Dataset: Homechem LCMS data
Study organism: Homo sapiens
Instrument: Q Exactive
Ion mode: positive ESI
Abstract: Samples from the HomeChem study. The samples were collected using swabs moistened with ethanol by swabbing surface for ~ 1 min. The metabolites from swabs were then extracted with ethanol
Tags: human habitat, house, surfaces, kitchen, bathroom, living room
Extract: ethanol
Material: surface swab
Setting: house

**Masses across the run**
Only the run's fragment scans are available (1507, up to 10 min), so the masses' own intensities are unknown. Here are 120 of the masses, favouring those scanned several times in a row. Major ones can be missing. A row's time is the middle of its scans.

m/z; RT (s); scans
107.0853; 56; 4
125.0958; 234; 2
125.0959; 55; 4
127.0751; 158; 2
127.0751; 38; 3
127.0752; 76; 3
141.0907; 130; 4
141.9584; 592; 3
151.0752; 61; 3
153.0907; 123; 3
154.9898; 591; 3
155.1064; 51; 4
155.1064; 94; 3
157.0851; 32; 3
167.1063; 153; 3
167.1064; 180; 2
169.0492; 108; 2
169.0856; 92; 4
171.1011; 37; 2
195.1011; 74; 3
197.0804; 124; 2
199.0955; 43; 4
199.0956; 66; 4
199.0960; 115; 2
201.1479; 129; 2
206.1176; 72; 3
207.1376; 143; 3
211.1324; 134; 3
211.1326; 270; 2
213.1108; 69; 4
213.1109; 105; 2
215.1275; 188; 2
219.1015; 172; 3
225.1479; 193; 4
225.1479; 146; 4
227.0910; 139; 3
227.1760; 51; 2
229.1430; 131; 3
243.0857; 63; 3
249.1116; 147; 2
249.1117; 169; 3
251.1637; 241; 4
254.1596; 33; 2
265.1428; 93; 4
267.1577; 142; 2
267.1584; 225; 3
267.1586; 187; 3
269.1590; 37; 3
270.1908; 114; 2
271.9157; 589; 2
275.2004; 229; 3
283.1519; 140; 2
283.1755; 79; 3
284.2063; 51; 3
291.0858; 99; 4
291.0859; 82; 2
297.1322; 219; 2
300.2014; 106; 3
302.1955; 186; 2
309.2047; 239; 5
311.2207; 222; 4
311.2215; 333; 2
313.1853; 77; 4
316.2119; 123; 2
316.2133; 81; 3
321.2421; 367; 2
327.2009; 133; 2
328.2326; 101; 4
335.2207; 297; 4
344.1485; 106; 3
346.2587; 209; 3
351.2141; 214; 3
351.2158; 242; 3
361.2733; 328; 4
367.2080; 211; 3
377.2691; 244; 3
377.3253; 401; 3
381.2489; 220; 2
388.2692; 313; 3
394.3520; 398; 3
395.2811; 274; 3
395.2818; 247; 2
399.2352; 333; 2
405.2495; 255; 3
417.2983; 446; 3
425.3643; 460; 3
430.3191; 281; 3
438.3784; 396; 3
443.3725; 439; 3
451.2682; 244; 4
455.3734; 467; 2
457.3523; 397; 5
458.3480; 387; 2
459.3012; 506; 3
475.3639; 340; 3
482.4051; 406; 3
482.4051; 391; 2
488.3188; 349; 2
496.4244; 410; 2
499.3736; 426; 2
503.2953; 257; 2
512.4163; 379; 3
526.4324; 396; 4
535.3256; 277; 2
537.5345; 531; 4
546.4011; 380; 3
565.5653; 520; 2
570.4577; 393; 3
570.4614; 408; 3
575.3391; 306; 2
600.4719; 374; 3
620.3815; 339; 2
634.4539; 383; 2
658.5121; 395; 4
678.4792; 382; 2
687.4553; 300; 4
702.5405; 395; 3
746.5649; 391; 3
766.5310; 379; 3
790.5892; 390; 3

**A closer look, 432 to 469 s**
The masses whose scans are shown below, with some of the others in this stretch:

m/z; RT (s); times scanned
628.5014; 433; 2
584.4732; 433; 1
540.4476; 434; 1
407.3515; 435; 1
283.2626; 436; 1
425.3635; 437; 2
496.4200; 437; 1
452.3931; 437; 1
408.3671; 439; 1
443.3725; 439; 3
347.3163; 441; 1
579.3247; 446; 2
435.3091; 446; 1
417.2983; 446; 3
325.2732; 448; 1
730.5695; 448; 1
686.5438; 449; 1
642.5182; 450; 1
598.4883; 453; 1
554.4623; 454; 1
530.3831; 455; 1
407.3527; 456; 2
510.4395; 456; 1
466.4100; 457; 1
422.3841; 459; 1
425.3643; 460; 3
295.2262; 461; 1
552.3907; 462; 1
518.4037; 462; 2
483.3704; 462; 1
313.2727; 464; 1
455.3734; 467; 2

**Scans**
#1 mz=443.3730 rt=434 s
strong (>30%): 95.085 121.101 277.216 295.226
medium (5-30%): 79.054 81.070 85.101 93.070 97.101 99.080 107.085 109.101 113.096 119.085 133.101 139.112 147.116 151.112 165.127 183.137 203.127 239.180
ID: Candidate ion formulas, none certain: C26H51O5+, score 0.54. The first would be C26H50O5 as [M+H]+. If C26H51O5+: fragment formulas: 239.180 C18H23+, 203.127 C10H19O4+, 183.137 C11H19O2+, 165.127 C11H17O+, 151.112 C10H15O+, 147.116 C11H15+, 139.112 C9H15O+, 133.101 C10H13+, 121.101 C9H13+, 119.085 C9H11+, 113.096 C7H13O+, 109.101 C8H13+, 107.085 C8H11+, 99.080 C6H11O+, 97.101 C7H13+, 95.085 C7H11+, 93.070 C7H9+, 85.101 C6H13+, 81.070 C6H9+, 79.054 C6H7+.

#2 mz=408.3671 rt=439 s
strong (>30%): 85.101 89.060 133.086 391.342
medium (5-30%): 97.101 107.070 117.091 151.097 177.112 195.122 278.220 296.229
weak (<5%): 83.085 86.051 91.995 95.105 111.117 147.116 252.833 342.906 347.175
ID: [M+NH4]+ of C22H46O5; a weak lead is 2-[2-[2-(2-tetradecoxyethoxy)ethoxy]ethoxy]ethanol, CCCCCCCCCCCCCCOCCOCCOCCOCCO or something close to it. Estimated probability 0.67. Class: Organooxygen compounds.
Peak assignments: 391.342 C22H47O5+ (NH3 lost); 195.122 C8H19O5+; 151.097 C6H15O4+; 117.091 C6H13O2+; 107.070 C4H11O3+; 97.101 C7H13+; 85.101 C6H13+; 83.085 C6H11+

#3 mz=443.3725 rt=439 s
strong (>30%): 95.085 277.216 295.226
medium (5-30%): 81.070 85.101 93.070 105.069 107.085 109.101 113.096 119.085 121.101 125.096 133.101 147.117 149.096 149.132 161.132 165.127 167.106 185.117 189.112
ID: Candidate ion formulas, none certain: C26H51O5+, score 0.65. The first would be C26H50O5 as [M+H]+. If C26H51O5+: assigned product ions: 189.112 C9H17O4+, 185.117 C10H17O3+, 167.106 C10H15O2+, 165.127 C11H17O+, 161.132 C12H17+, 149.132 C11H17+, 149.096 C10H13O+, 147.117 C11H15+, 133.101 C10H13+, 125.096 C8H13O+, 121.101 C9H13+, 119.085 C9H11+, 113.096 C7H13O+, 109.101 C8H13+, 107.085 C8H11+, 105.069 C8H9+, 95.085 C7H11+, 93.070 C7H9+, 85.101 C6H13+, 81.070 C6H9+.

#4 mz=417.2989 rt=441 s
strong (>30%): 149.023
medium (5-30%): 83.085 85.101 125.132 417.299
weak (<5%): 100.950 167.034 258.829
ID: Ion formula probably C26H41O4+. Estimated probability 0.78.
Peak assignments: 417.299 precursor; 167.034 C8H7O4+; 149.023 C8H5O3+; 125.132 C9H17+; 85.101 C6H13+; 83.085 C6H11+

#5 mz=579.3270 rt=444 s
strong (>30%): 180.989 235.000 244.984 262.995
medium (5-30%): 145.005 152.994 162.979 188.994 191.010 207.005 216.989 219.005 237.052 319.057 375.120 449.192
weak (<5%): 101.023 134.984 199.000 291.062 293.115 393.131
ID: Ion formula probably C28H52O10P+. Estimated probability 0.67.
Peak assignments: 449.192 C20H34O9P+ (C8H18O lost); 291.062 C11H16O7P+; 262.995 C8H8O8P+; 244.984 C8H6O7P+; 237.052 C8H14O6P+; 235.000 C7H8O7P+; 219.005 C7H8O6P+; 216.989 C7H6O6P+; 207.005 C6H8O6P+; 191.010 C6H8O5P+; 188.994 C6H6O5P+; 180.989 C4H6O6P+; 162.979 C4H4O5P+; 152.994 C3H6O5P+; 145.005 C5H6O3P+

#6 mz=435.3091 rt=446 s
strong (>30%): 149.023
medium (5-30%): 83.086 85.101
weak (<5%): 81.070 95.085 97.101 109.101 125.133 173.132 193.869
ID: Ion formula probably C26H43O5+. This ion alone may not settle the call. Estimated probability 0.58.
Peak assignments: 149.023 C8H5O3+; 125.133 C9H17+; 109.101 C8H13+; 95.085 C7H11+; 85.101 C6H13+; 83.086 C6H11+

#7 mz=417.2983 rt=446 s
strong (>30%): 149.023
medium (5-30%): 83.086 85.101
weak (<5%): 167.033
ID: C26H41O4+; most likely C26H40O4 as [M+H]+. No structure assigned. Estimated probability 0.78.
Peak assignments: 149.023 C8H5O3+; 85.101 C6H13+; 83.086 C6H11+
Chance of each structure for C26H40O4 [M+H]+: CCCCCC=CCCOC(=O)c1ccccc1C(=O)OCCCCCCCCC (in silico): 13%; something else: 87%

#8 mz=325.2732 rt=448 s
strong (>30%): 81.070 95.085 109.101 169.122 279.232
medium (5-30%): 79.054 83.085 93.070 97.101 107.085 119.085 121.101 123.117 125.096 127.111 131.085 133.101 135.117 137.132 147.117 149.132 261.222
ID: C20H37O3+; most likely C20H36O3 as [M+H]+. No structure assigned. Estimated probability 0.88. Class: Fatty Acyls.
Peak assignments: 279.232 C18H31O2+ (C2H6O lost); 261.222 C18H29O+; 169.122 C10H17O2+ (C10H20O lost); 149.132 C11H17+ (C9H20O3 lost); 147.117 C11H15+; 137.132 C10H17+ (C10H20O3 lost); 135.117 C10H15+ (C10H22O3 lost); 133.101 C10H13+; 131.085 C10H11+; 127.111 C8H15O+ (C12H22O2 lost); 125.096 C8H13O+; 123.117 C9H15+; 121.101 C9H13+; 119.085 C9H11+; 109.101 C8H13+; 107.085 C8H11+; 97.101 C7H13+; 95.085 C7H11+; 93.070 C7H9+; 83.085 C6H11+; 81.070 C6H9+; 79.054 C6H7+

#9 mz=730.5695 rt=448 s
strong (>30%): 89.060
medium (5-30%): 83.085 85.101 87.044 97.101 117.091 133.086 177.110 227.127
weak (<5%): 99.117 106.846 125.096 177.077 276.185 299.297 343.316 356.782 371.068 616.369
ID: [M+NH4]+ of C37H76O12; a weak lead is CCCCCCCCCCCCCCCOCCOCCOCCOCCOCCOCCOCCOCCOCCOCCOCCO or something close to it. Estimated probability 0.52. Class: Organooxygen compounds.
Peak assignments: 227.127 C12H19O4+; 133.086 C6H13O3+; 117.091 C6H13O2+; 99.117 C7H15+; 97.101 C7H13+; 89.060 C4H9O2+; 87.044 C4H7O2+; 85.101 C6H13+; 83.085 C6H11+
Chance of each structure for C37H76O12 [M+NH4]+: CCCCCCCCCCCCCCCOCCOCCOCCOCCOCCOCCOCCOCCOCCOCCOCCO: 41%; something else: 59%

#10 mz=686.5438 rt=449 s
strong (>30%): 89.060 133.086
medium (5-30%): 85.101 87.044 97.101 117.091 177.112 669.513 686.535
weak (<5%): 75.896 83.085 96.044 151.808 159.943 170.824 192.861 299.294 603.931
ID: [M+NH4]+ of C35H72O11; a weak lead is CCCCCCCCCCCCCCCOCCOCCOCCOCCOCCOCCOCCOCCOCCOCCO or something close to it. Estimated probability 0.62. Class: Organooxygen compounds.
Peak assignments: 686.535 precursor; 669.513 C35H73O11+ (NH3 lost); 177.112 C8H17O4+; 133.086 C6H13O3+; 117.091 C6H13O2+; 97.101 C7H13+; 89.060 C4H9O2+; 87.044 C4H7O2+; 85.101 C6H13+; 83.085 C6H11+

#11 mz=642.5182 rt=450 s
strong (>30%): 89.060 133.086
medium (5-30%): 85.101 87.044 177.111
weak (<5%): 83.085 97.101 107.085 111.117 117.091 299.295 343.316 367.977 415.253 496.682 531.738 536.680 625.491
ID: [M+NH4]+ of C33H68O10; a weak lead is CCCCCCCCCCCCCCCOCCOCCOCCOCCOCCOCCOCCOCCOCCO or something close to it. Estimated probability 0.50. Class: Organooxygen compounds.
Peak assignments: 415.253 C18H39O10+; 177.111 C8H17O4+; 133.086 C6H13O3+; 89.060 C4H9O2+; 87.044 C4H7O2+; 85.101 C6H13+

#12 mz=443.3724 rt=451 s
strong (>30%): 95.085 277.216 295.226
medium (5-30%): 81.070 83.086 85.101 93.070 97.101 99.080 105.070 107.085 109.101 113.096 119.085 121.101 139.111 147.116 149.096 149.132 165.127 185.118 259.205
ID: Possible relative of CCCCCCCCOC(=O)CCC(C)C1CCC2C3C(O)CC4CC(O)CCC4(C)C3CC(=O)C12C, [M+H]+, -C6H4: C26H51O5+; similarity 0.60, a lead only. Candidate ion formulas, none certain: C26H51O5+, score 0.36. Low-mass fragments fit 165.127 C11H17O+, 149.132 C11H17+, 149.096 C10H13O+, 147.116 C11H15+, 121.101 C9H13+, 119.085 C9H11+, 113.096 C7H13O+, 109.101 C8H13+, 107.085 C8H11+, 105.070 C8H9+, 99.080 C6H11O+, 97.101 C7H13+, 95.085 C7H11+, 93.070 C7H9+, 85.101 C6H13+, 83.086 C6H11+, 81.070 C6H9+.

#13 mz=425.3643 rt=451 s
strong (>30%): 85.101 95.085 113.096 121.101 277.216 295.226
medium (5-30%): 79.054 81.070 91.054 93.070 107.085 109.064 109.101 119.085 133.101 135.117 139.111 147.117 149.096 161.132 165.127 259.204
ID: Low-mass fragments fit 161.132 C12H17+, 149.096 C10H13O+, 147.117 C11H15+, 139.111 C9H15O+, 135.117 C10H15+, 133.101 C10H13+, 121.101 C9H13+, 119.085 C9H11+, 113.096 C7H13O+, 109.101 C8H13+, 109.064 C7H9O+, 107.085 C8H11+, 95.085 C7H11+, 93.070 C7H9+, 91.054 C7H7+, 85.101 C6H13+, 81.070 C6H9+, 79.054 C6H7+.

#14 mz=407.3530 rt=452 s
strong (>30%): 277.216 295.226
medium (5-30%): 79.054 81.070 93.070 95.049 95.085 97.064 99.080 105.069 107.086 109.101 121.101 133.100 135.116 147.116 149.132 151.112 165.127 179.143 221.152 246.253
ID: Ion formula probably C26H47O3+. Estimated probability 0.56.
Peak assignments: 295.226 C18H31O3+ (C8H16 lost); 277.216 C18H29O2+ (C8H18O lost); 179.143 C12H19O+; 165.127 C11H17O+; 151.112 C10H15O+; 149.132 C11H17+; 147.116 C11H15+; 135.116 C10H15+; 121.101 C9H13+; 109.101 C8H13+; 107.086 C8H11+; 105.069 C8H9+; 99.080 C6H11O+; 97.064 C6H9O+; 95.085 C7H11+; 95.049 C6H7O+; 93.070 C7H9+; 81.070 C6H9+; 79.054 C6H7+
Chance of each structure for C26H46O3 [M+H]+: 2-ethylhexyl 9-(5-pentylfuran-2-yl)nonanoate, CCCCCc1ccc(CCCCCCCCC(=O)OCC(CC)CCCC)o1: 10%; 2-ethylhexyl 8-(5-hexylfuran-2-yl)octanoate, CCCCCCc1ccc(CCCCCCCC(=O)OCC(CC)CCCC)o1: 7%; something else: 83%

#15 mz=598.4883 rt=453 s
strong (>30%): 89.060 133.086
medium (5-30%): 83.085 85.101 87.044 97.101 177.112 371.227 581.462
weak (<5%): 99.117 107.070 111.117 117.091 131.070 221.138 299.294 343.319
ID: [M+NH4]+ of C31H64O9; a weak lead is CCCCCCCCCCCCCCCOCCOCCOCCOCCOCCOCCOCCOCCO or something close to it. Estimated probability 0.68. Class: Organooxygen compounds.
Peak assignments: 581.462 C31H65O9+ (NH3 lost); 371.227 C16H35O9+; 117.091 C6H13O2+; 97.101 C7H13+; 87.044 C4H7O2+; 85.101 C6H13+; 83.085 C6H11+

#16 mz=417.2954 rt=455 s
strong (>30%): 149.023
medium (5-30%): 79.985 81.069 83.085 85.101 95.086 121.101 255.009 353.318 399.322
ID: Low-mass fragments fit 121.101 C9H13+, 95.086 C7H11+, 85.101 C6H13+, 83.085 C6H11+, 81.069 C6H9+.

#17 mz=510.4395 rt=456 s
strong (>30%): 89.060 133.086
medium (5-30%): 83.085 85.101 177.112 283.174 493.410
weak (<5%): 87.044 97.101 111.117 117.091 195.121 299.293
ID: Low-mass fragments fit 133.086 C6H13O3+, 89.060 C4H9O2+, 85.101 C6H13+, 83.085 C6H11+. Often a marker: 133.086 (polyethylene glycol unit), 89.060 (polyethylene glycol unit); isomers are possible.

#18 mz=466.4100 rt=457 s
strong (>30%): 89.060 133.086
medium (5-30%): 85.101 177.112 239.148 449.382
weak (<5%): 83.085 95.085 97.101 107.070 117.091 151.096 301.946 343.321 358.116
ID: [M+NH4]+ of C25H52O6; a weak lead is CCCCCCCCCCCCCCCOCCOCCOCCOCCOCCO or something close to it. Estimated probability 0.53. Class: Organooxygen compounds.
Peak assignments: 449.382 C25H53O6+ (NH3 lost); 239.148 C10H23O6+; 85.101 C6H13+

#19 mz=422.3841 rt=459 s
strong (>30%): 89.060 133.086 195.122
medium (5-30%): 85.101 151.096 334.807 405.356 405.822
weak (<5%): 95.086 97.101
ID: [M+NH4]+ of C23H48O5; a weak lead is 2-[2-[2-(2-pentadecoxyethoxy)ethoxy]ethoxy]ethanol, CCCCCCCCCCCCCCCOCCOCCOCCOCCO or something close to it. Estimated probability 0.69. Class: Organooxygen compounds.
Peak assignments: 405.356 C23H49O5+ (NH3 lost); 195.122 C8H19O5+; 151.096 C6H15O4+; 97.101 C7H13+; 95.086 C7H11+; 85.101 C6H13+

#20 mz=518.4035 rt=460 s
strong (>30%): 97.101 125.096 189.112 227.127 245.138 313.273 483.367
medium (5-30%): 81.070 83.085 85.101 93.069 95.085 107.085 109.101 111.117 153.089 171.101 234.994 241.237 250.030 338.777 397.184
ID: Ion formula probably C28H56NO7+.
Peak assignments: 483.367 C28H51O6+ (H2O + NH3 lost); 313.273 C19H37O3+; 245.138 C12H21O5+; 227.127 C12H19O4+; 189.112 C9H17O4+; 171.101 C9H15O3+; 125.096 C8H13O+; 111.117 C8H15+; 109.101 C8H13+; 107.085 C8H11+; 97.101 C7H13+; 95.085 C7H11+; 93.069 C7H9+; 85.101 C6H13+; 83.085 C6H11+; 81.070 C6H9+

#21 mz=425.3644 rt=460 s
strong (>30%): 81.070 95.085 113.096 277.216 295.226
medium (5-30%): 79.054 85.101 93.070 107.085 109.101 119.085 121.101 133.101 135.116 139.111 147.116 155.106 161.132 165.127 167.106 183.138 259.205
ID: Low-mass fragments fit 165.127 C11H17O+, 161.132 C12H17+, 155.106 C9H15O2+, 147.116 C11H15+, 139.111 C9H15O+, 135.116 C10H15+, 133.101 C10H13+, 121.101 C9H13+, 119.085 C9H11+, 113.096 C7H13O+, 109.101 C8H13+, 107.085 C8H11+, 95.085 C7H11+, 93.070 C7H9+, 85.101 C6H13+, 81.070 C6H9+, 79.054 C6H7+.

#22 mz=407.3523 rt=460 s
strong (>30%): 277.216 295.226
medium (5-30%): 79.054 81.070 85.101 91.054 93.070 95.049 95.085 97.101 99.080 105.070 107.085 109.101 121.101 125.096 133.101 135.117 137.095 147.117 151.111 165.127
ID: Ion formula probably C26H47O3+. Estimated probability 0.56.
Peak assignments: 295.226 C18H31O3+ (C8H16 lost); 277.216 C18H29O2+ (C8H18O lost); 165.127 C11H17O+; 151.111 C10H15O+; 147.117 C11H15+; 137.095 C9H13O+; 135.117 C10H15+; 133.101 C10H13+; 125.096 C8H13O+; 121.101 C9H13+; 109.101 C8H13+; 107.085 C8H11+; 105.070 C8H9+; 99.080 C6H11O+; 97.101 C7H13+; 95.085 C7H11+; 95.049 C6H7O+; 93.070 C7H9+; 91.054 C7H7+; 85.101 C6H13+; 81.070 C6H9+; 79.054 C6H7+
Chance of each structure for C26H46O3 [M+H]+: 2-ethylhexyl 9-(5-pentylfuran-2-yl)nonanoate, CCCCCc1ccc(CCCCCCCCC(=O)OCC(CC)CCCC)o1: 10%; 2-ethylhexyl 8-(5-hexylfuran-2-yl)octanoate, CCCCCCc1ccc(CCCCCCCC(=O)OCC(CC)CCCC)o1: 7%; something else: 83%

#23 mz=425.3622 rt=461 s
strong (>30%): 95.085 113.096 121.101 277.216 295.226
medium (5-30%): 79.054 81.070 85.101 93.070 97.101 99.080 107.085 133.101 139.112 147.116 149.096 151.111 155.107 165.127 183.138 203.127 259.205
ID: Candidate ion formulas, none certain: C26H49O4+, score 0.71. The first would be C26H48O4 as [M+H]+. If C26H49O4+: assigned product ions: 295.226 C18H31O3+, 203.127 C10H19O4+, 183.138 C11H19O2+, 165.127 C11H17O+, 155.107 C9H15O2+, 151.111 C10H15O+, 149.096 C10H13O+, 147.116 C11H15+, 139.112 C9H15O+, 133.101 C10H13+, 121.101 C9H13+, 113.096 C7H13O+, 107.085 C8H11+, 99.080 C6H11O+, 97.101 C7H13+, 95.085 C7H11+, 93.070 C7H9+, 85.101 C6H13+, 81.070 C6H9+, 79.054 C6H7+.

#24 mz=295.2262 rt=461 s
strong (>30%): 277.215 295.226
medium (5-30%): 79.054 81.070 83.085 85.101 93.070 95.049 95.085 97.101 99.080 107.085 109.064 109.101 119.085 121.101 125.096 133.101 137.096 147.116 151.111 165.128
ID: The ion is C18H31O3+. Estimated probability 1.00.
Peak assignments: 295.226 precursor; 277.215 C18H29O2+ (H2O lost); 165.128 C11H17O+ (C7H14O2 lost); 151.111 C10H15O+ (C8H16O2 lost); 147.116 C11H15+ (C7H16O3 lost); 137.096 C9H13O+ (C9H18O2 lost); 133.101 C10H13+ (C8H18O3 lost); 125.096 C8H13O+ (C10H18O2 lost); 121.101 C9H13+ (C9H18O3 lost); 119.085 C9H11+ (C9H20O3 lost); 109.101 C8H13+ (C10H18O3 lost); 109.064 C7H9O+ (C11H22O2 lost); 107.085 C8H11+ (C10H20O3 lost); 99.080 C6H11O+ (C12H20O2 lost); 97.101 C7H13+ (C11H18O3 lost); 95.085 C7H11+; 95.049 C6H7O+; 93.070 C7H9+; 85.101 C6H13+; 83.085 C6H11+; 81.070 C6H9+; 79.054 C6H7+

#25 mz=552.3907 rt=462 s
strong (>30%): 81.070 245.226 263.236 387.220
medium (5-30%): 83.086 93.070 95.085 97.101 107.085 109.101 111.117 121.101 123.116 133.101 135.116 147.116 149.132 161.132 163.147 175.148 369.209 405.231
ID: Ion formula probably C31H54NO7+. The call may need more than this one scan. Estimated probability 0.62.
Peak assignments: 263.236 C18H31O+; 245.226 C18H29+; 175.148 C13H19+; 163.147 C12H19+; 161.132 C12H17+; 149.132 C11H17+; 147.116 C11H15+; 135.116 C10H15+; 133.101 C10H13+; 123.116 C9H15+; 121.101 C9H13+; 111.117 C8H15+; 109.101 C8H13+; 107.085 C8H11+; 97.101 C7H13+; 95.085 C7H11+; 93.070 C7H9+; 83.086 C6H11+; 81.070 C6H9+

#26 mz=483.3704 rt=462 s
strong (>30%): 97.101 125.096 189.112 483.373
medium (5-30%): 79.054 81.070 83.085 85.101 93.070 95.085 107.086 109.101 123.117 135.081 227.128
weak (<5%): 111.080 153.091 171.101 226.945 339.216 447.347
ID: Low-mass fragments fit 153.091 C9H13O2+, 135.081 C9H11O+, 125.096 C8H13O+, 123.117 C9H15+, 111.080 C7H11O+, 109.101 C8H13+, 107.086 C8H11+, 97.101 C7H13+, 95.085 C7H11+, 93.070 C7H9+, 85.101 C6H13+, 83.085 C6H11+, 81.070 C6H9+, 79.054 C6H7+.

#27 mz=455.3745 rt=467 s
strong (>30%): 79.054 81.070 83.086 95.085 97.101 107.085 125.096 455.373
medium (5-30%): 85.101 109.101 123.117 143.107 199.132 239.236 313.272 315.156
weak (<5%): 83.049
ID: Candidate ion formulas, none certain: C28H47N4O+, score 0.15. Low-mass fragments fit 143.107 C8H15O2+, 125.096 C8H13O+, 123.117 C9H15+, 109.101 C8H13+, 107.085 C8H11+, 97.101 C7H13+, 95.085 C7H11+, 85.101 C6H13+, 83.086 C6H11+, 83.049 C5H7O+, 81.070 C6H9+, 79.054 C6H7+.

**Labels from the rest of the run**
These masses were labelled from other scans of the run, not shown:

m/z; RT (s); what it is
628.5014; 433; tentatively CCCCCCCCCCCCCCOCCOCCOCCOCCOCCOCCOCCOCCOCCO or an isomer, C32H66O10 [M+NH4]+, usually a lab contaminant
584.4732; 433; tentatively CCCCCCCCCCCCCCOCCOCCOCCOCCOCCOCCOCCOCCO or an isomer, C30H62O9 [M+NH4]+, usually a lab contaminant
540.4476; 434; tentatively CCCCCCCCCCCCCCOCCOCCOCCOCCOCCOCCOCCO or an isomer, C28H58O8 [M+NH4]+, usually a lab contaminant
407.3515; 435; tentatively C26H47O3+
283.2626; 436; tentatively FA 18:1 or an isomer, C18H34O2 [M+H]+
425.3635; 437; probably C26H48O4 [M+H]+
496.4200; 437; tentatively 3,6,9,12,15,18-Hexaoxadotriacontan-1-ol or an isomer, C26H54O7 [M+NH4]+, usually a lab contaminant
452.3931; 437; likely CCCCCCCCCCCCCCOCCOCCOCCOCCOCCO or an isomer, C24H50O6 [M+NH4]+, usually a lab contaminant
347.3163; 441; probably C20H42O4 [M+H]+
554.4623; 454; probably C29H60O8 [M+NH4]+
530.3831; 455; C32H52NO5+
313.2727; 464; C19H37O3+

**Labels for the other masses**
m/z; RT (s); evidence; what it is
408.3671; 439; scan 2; tentatively 2-[2-[2-(2-tetradecoxyethoxy)ethoxy]ethoxy]ethanol or an isomer, C22H46O5 [M+NH4]+, usually a lab contaminant
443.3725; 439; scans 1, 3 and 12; not assigned
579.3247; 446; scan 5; tentatively C28H52O10P+
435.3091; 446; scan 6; tentatively C26H43O5+
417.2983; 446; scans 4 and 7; probably C26H40O4 [M+H]+
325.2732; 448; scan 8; probably C20H36O3 [M+H]+
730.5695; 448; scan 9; tentatively CCCCCCCCCCCCCCCOCCOCCOCCOCCOCCOCCOCCOCCOCCOCCOCCO or an isomer, C37H76O12 [M+NH4]+, usually a lab contaminant
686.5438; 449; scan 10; tentatively CCCCCCCCCCCCCCCOCCOCCOCCOCCOCCOCCOCCOCCOCCOCCO or an isomer, C35H72O11 [M+NH4]+, usually a lab contaminant
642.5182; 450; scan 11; tentatively CCCCCCCCCCCCCCCOCCOCCOCCOCCOCCOCCOCCOCCOCCO or an isomer, C33H68O10 [M+NH4]+, usually a lab contaminant
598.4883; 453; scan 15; tentatively CCCCCCCCCCCCCCCOCCOCCOCCOCCOCCOCCOCCOCCO or an isomer, C31H64O9 [M+NH4]+, usually a lab contaminant
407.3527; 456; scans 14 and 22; tentatively C26H47O3+
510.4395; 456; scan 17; not assigned
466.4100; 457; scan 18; tentatively CCCCCCCCCCCCCCCOCCOCCOCCOCCOCCO or an isomer, C25H52O6 [M+NH4]+, usually a lab contaminant
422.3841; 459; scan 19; tentatively 2-[2-[2-(2-pentadecoxyethoxy)ethoxy]ethoxy]ethanol or an isomer, C23H48O5 [M+NH4]+, usually a lab contaminant
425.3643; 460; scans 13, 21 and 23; not assigned
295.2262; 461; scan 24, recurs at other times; C18H31O3+ (perhaps background, or a peak's tail)
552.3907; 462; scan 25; tentatively C31H54NO7+
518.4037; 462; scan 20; tentatively C28H56NO7+
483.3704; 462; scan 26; not assigned
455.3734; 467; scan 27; not assigned